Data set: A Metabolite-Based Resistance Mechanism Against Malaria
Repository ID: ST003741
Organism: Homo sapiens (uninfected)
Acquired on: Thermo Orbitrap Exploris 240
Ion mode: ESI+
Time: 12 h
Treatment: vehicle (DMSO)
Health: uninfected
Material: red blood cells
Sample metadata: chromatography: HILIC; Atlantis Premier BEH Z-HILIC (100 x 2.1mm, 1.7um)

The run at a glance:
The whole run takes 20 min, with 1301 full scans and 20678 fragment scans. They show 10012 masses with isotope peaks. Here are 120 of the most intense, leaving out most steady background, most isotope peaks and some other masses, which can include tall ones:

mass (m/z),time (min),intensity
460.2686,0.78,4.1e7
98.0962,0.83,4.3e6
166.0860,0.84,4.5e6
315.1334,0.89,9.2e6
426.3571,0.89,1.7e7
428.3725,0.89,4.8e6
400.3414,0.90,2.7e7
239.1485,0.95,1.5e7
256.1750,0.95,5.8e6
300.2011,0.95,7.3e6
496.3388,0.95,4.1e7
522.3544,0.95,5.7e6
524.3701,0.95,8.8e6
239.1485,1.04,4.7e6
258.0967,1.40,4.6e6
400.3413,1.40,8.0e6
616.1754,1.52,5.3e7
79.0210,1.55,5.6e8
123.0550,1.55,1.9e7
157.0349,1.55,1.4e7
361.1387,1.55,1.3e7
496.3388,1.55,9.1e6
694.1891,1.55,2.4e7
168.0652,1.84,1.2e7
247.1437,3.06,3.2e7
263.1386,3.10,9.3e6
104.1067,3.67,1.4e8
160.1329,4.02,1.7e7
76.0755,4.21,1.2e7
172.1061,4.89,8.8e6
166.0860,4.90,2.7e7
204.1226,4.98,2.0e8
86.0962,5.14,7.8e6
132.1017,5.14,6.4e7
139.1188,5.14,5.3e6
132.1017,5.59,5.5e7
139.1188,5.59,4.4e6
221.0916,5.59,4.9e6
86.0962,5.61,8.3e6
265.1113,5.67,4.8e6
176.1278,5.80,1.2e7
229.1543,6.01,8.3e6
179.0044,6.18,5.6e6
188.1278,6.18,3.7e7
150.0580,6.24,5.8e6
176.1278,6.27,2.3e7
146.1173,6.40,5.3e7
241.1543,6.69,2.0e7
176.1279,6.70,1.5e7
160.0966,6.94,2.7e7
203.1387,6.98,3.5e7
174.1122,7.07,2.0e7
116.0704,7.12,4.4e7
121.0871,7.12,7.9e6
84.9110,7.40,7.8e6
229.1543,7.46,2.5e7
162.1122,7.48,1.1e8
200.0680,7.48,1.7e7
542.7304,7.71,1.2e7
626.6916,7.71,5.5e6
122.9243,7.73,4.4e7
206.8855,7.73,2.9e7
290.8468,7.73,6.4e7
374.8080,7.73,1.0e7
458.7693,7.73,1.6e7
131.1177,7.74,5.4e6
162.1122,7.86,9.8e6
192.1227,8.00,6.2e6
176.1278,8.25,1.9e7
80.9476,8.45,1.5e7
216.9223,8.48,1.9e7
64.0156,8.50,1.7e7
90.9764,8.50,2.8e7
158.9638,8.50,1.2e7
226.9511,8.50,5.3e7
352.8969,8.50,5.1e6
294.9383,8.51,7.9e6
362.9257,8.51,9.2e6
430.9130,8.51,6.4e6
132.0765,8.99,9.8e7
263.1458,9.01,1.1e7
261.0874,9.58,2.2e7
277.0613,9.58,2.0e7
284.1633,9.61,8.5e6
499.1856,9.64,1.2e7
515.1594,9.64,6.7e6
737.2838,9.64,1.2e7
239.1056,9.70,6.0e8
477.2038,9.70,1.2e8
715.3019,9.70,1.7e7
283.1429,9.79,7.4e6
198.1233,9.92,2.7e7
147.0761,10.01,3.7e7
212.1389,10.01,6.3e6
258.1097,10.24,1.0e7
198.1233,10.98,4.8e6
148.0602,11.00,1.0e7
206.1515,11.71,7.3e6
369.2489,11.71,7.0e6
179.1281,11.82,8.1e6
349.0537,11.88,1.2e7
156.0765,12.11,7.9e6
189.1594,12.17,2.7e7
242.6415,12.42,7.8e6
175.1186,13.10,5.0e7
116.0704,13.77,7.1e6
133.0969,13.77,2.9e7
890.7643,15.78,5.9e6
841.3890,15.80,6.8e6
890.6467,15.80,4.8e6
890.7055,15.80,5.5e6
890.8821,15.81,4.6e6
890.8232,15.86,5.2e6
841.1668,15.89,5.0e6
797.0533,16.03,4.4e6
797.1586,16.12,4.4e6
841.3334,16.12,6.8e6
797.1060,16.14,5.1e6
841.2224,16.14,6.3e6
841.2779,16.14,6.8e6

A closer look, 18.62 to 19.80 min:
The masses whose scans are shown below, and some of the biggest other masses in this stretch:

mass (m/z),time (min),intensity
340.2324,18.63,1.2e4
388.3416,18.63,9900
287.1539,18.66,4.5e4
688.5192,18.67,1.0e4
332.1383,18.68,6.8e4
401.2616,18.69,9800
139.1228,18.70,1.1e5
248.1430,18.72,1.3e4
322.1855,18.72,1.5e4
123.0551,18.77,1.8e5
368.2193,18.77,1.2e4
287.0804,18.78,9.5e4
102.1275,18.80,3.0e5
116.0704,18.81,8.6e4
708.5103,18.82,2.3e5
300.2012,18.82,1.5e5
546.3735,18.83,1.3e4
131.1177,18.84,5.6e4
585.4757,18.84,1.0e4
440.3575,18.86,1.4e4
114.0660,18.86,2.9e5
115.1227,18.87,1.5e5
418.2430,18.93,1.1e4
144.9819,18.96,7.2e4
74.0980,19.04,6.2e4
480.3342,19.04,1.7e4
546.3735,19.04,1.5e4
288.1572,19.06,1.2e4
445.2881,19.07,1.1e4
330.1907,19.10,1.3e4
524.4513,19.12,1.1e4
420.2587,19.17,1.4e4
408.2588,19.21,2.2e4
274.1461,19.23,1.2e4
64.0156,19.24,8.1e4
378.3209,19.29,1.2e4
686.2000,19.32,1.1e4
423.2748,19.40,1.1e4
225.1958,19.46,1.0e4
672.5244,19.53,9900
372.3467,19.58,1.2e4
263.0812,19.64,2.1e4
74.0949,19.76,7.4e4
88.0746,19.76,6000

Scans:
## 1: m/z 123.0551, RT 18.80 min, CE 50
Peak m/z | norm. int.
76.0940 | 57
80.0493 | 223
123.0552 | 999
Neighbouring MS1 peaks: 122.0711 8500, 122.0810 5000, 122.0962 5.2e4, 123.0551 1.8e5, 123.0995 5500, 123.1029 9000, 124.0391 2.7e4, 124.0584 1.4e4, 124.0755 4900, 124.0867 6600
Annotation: Likely formula C6H6N2O ([M+H]+, ion C6H7N2O+). A better scan would help confirm this. Confidence 0.79.
Structure candidates for C6H6N2O [M+H]+, most likely first: Nicotinamide, NC(=O)c1cccnc1: 0.44; Isonicotinamide, NC(=O)c1ccncc1: 0.09; something else: 0.47
Peak formulas, by exact mass: m/z 80.0493 C5H6N+ loss of HNCO; m/z 123.0552 precursor

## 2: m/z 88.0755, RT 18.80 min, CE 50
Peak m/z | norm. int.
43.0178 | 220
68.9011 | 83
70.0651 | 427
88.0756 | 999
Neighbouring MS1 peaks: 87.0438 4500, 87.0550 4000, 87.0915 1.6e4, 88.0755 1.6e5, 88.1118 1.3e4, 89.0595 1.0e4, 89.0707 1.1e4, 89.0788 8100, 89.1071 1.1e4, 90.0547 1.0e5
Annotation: Likely formula C4H9NO ([M+H]+, ion C4H10NO+). Confidence 0.78.
Structure candidates for C4H9NO [M+H]+, most likely first: 3-aminobut-3-en-2-ol, C=C(N)C(C)O: 0.13; 2-(1-Aziridinyl)ethanol, OCCN1CC1: 0.06; (1-methylaziridin-2-yl)methanol, CN1CC1CO: 0.04; something else: 0.77
Peak formulas, by exact mass: m/z 43.0178 C2H3O+ loss of C2H7N; m/z 70.0651 C4H8N+ loss of H2O; m/z 88.0756 precursor

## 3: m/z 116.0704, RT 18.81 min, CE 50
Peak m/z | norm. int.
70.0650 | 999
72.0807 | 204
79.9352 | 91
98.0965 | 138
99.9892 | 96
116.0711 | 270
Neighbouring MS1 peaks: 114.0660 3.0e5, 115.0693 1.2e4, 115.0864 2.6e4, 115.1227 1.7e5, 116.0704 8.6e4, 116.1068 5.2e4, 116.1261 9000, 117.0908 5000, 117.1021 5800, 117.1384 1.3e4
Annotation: Likely formula C5H9NO2 ([M+H]+, ion C5H10NO2+). Confidence 0.85. Class: Carboxylic acids and derivatives.
Structure candidates for C5H9NO2 [M+H]+, most likely first: Proline, O=C(O)C1CCCN1: 0.37; Allylglycine, C=CCC(N)C(=O)O: 0.04; 3-amino-4,4-dimethyloxetan-2-one, CC1(C)OC(=O)C1N: 0.03; something else: 0.56
Peak formulas, by exact mass: m/z 70.0650 C4H8N+ loss of CH2O2; m/z 72.0807 C4H10N+ loss of CO2; m/z 116.0711 precursor

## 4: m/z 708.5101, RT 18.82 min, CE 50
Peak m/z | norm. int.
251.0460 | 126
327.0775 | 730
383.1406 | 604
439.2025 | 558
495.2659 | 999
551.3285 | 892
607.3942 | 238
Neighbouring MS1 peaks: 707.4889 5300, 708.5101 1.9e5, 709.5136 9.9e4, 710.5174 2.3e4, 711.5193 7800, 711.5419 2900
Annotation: Candidate ion formulas, none certain: C44H71NO4P+, score 0.33.

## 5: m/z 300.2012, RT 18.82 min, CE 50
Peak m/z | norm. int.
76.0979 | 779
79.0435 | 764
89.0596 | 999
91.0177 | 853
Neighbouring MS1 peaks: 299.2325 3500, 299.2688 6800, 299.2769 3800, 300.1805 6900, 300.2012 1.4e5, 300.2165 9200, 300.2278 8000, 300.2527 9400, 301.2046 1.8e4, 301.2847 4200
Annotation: Best ion formula, uncertain: C12H30NO7+. This ion alone may not settle the call. Confidence 0.84.
Peak formulas, by exact mass: m/z 89.0596 C4H9O2+

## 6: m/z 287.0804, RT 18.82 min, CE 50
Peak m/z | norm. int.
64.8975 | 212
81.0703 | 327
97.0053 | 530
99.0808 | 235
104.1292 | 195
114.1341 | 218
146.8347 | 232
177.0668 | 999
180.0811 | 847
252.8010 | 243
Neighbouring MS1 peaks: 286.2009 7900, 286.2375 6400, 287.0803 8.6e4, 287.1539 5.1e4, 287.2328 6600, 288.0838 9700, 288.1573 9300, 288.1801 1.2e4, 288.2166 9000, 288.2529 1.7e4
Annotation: Best ion formula, uncertain: C9H21O6P2+. Confidence 0.70.
Structure candidates for C9H20O6P2 [M+H]+, most likely first: CCC1(COP(C)(=O)OC)COP(C)(=O)OC1: 0.26; something else: 0.74
Peak formulas, by exact mass: m/z 81.0703 C6H9+; m/z 97.0053 CH6O3P+; m/z 99.0808 C6H11O+; m/z 177.0668 C7H14O3P+

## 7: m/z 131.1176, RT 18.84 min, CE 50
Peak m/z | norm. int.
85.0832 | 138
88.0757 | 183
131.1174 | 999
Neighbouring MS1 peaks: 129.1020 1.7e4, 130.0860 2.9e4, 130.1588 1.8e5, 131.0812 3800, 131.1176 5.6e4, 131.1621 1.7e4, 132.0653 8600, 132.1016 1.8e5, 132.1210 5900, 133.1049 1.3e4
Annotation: Composition C6H15N2O+; not identified further. A better scan would help confirm this. Confidence 0.95.
Peak formulas, by exact mass: m/z 88.0757 C4H10NO+ loss of C2H5N; m/z 131.1174 precursor

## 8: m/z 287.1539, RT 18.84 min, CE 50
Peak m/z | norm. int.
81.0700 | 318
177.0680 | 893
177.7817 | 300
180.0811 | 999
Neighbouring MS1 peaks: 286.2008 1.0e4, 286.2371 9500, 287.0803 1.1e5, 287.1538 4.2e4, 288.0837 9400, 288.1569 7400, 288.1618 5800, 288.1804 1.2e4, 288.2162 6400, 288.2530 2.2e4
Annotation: Best ion formula, uncertain: C20H19N2+. Confidence 0.57. The spectrum may be mixed.
Peak formulas, by exact mass: m/z 81.0700 C6H9+; m/z 180.0811 C13H10N+

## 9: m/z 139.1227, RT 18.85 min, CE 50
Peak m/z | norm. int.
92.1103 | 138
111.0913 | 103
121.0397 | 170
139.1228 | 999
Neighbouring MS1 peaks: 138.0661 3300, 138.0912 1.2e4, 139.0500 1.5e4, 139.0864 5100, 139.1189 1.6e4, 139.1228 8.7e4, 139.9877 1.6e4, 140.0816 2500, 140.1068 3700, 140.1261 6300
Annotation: Composition C8H15N2+; not identified further. A better scan would help confirm this.

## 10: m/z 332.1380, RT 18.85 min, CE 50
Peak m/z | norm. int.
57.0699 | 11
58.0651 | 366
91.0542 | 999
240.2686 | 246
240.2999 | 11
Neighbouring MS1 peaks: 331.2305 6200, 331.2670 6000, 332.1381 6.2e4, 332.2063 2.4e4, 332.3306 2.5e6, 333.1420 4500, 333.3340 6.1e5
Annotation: By mass alone: 91.0542 C7H7+, 58.0651 C3H8N+. Often a marker: 91.0542 (benzyl or tropylium); isomers are possible. Candidate ion formulas, none certain: C11H28NO6P2+, score 0.13. The spectrum may be mixed.

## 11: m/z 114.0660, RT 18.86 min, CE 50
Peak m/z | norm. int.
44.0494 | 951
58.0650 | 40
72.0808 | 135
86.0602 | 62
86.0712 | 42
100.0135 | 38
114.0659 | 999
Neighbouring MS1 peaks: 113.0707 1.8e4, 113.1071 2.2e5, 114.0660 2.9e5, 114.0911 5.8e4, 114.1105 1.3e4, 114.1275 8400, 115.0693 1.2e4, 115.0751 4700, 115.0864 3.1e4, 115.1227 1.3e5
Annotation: [M+H]+ of C4H7N3O, probably Creatinine, CN1CC(=O)NC1=N. Confidence 0.87. Class: Carboxylic acids and derivatives.
Structure candidates for C4H7N3O [M+H]+, most likely first: Creatinine, CN1CC(=O)NC1=N: 0.87; something else: 0.13
Peak formulas, by exact mass: m/z 44.0494 C2H6N+ loss of C2H2N2O; m/z 58.0650 C3H8N+ loss of CN2O; m/z 86.0712 C3H8N3+ loss of CO; m/z 114.0659 precursor

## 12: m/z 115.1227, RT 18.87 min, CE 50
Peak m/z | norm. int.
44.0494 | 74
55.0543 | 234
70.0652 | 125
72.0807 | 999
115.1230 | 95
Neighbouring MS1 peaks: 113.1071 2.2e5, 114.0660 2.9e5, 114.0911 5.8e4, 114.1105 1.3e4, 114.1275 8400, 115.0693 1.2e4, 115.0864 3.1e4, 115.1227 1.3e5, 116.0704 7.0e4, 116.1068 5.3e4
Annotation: Likely formula C6H14N2 ([M+H]+, ion C6H15N2+). Confidence 0.74.
Structure candidates for C6H14N2 [M+H]+, most likely first: 2,4,5-trimethylimidazolidine, CC1NC(C)C(C)N1: 0.05; 2-methyl-1,3-diazepane, CC1NCCCCN1: 0.04; N'-ethenylbutane-1,4-diamine, C=CNCCCCN: 0.04; 2-(aziridin-1-yl)-2-methylpropan-1-amine, CC(C)(CN)N1CC1: 0.03; something else: 0.84
Peak formulas, by exact mass: m/z 44.0494 C2H6N+ loss of C4H9N; m/z 55.0543 C4H7+ loss of C2H8N2; m/z 70.0652 C4H8N+ loss of C2H7N; m/z 72.0807 C4H10N+ loss of C2H5N; m/z 115.1230 precursor

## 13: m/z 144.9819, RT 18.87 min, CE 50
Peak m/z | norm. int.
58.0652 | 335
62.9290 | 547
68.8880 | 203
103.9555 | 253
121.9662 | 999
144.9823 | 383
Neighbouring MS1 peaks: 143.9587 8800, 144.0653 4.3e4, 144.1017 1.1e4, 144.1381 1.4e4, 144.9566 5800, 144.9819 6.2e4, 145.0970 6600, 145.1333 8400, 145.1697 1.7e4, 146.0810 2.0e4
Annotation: Reads as inorganic or metal-containing ion. Confidence 0.65.

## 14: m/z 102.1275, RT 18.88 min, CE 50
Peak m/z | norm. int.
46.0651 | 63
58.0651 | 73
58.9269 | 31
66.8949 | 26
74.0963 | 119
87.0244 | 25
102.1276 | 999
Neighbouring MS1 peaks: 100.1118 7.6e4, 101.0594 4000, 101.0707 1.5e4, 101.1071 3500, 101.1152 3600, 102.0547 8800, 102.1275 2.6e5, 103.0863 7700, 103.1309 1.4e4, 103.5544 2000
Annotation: Tentatively Triethylamine, CCN(CC)CC (C6H15N, [M+H]+). Confidence 0.70. Class: Organonitrogen compounds.
Structure candidates for C6H15N [M+H]+, most likely first: Triethylamine, CCN(CC)CC: 0.70; something else: 0.30
Peak formulas, by exact mass: m/z 46.0651 C2H8N+ loss of C4H8; m/z 58.0651 C3H8N+ loss of C3H8; m/z 74.0963 C4H12N+ loss of C2H4; m/z 102.1276 precursor

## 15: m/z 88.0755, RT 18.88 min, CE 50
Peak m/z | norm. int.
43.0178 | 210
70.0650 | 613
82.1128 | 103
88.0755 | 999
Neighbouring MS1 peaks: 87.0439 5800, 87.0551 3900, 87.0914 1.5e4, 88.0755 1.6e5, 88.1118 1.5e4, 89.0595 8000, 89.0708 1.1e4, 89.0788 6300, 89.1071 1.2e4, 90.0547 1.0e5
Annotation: Likely formula C4H9NO ([M+H]+, ion C4H10NO+). Confidence 0.84.
Structure candidates for C4H9NO [M+H]+, most likely first: 2-(1-Aziridinyl)ethanol, OCCN1CC1: 0.16; 1-(methylamino)prop-2-en-1-ol, C=CC(O)NC: 0.03; something else: 0.81
Peak formulas, by exact mass: m/z 43.0178 C2H3O+ loss of C2H7N; m/z 70.0650 C4H8N+ loss of H2O; m/z 88.0755 precursor

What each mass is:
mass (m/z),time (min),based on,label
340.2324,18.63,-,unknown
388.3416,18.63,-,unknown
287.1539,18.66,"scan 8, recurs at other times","tentatively C20H19N2+ (the spectrum may be mixed) (perhaps background, or a peak's tail)"
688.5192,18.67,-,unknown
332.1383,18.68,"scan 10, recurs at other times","unknown (perhaps background, or a peak's tail)"
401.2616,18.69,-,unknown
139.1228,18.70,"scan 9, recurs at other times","probably C8H15N2+ (perhaps background, or a peak's tail)"
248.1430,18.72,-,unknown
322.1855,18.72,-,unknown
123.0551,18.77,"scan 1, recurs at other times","probably C6H6N2O [M+H]+ (perhaps background, or a peak's tail)"
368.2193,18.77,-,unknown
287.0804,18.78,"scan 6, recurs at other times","tentatively C9H21O6P2+ (perhaps background, or a peak's tail)"
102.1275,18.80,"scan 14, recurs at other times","tentatively Triethylamine, C6H15N [M+H]+, usually a lab contaminant (perhaps background, or a peak's tail)"
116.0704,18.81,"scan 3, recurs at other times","probably C5H9NO2 [M+H]+ (perhaps background, or a peak's tail)"
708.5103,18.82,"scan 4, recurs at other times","unknown (perhaps background, or a peak's tail)"
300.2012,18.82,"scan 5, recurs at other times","tentatively C12H30NO7+ (perhaps background, or a peak's tail)"
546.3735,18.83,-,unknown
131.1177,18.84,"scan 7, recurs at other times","probably C6H15N2O+ (perhaps background, or a peak's tail)"
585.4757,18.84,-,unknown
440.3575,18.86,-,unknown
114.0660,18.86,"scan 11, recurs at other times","likely Creatinine, C4H7N3O [M+H]+ (perhaps background, or a peak's tail)"
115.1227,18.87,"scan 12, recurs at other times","probably C6H14N2 [M+H]+ (perhaps background, or a peak's tail)"
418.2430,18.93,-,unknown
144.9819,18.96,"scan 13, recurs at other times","probably an inorganic or metal-containing ion (perhaps background, or a peak's tail)"
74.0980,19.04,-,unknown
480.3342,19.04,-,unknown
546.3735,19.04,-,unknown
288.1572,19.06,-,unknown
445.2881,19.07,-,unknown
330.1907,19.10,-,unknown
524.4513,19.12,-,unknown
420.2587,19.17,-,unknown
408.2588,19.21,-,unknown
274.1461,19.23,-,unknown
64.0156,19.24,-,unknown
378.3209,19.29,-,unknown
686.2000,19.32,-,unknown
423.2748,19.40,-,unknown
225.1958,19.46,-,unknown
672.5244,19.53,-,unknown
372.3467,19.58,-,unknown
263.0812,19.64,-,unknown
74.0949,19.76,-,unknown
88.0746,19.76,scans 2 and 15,probably C4H9NO [M+H]+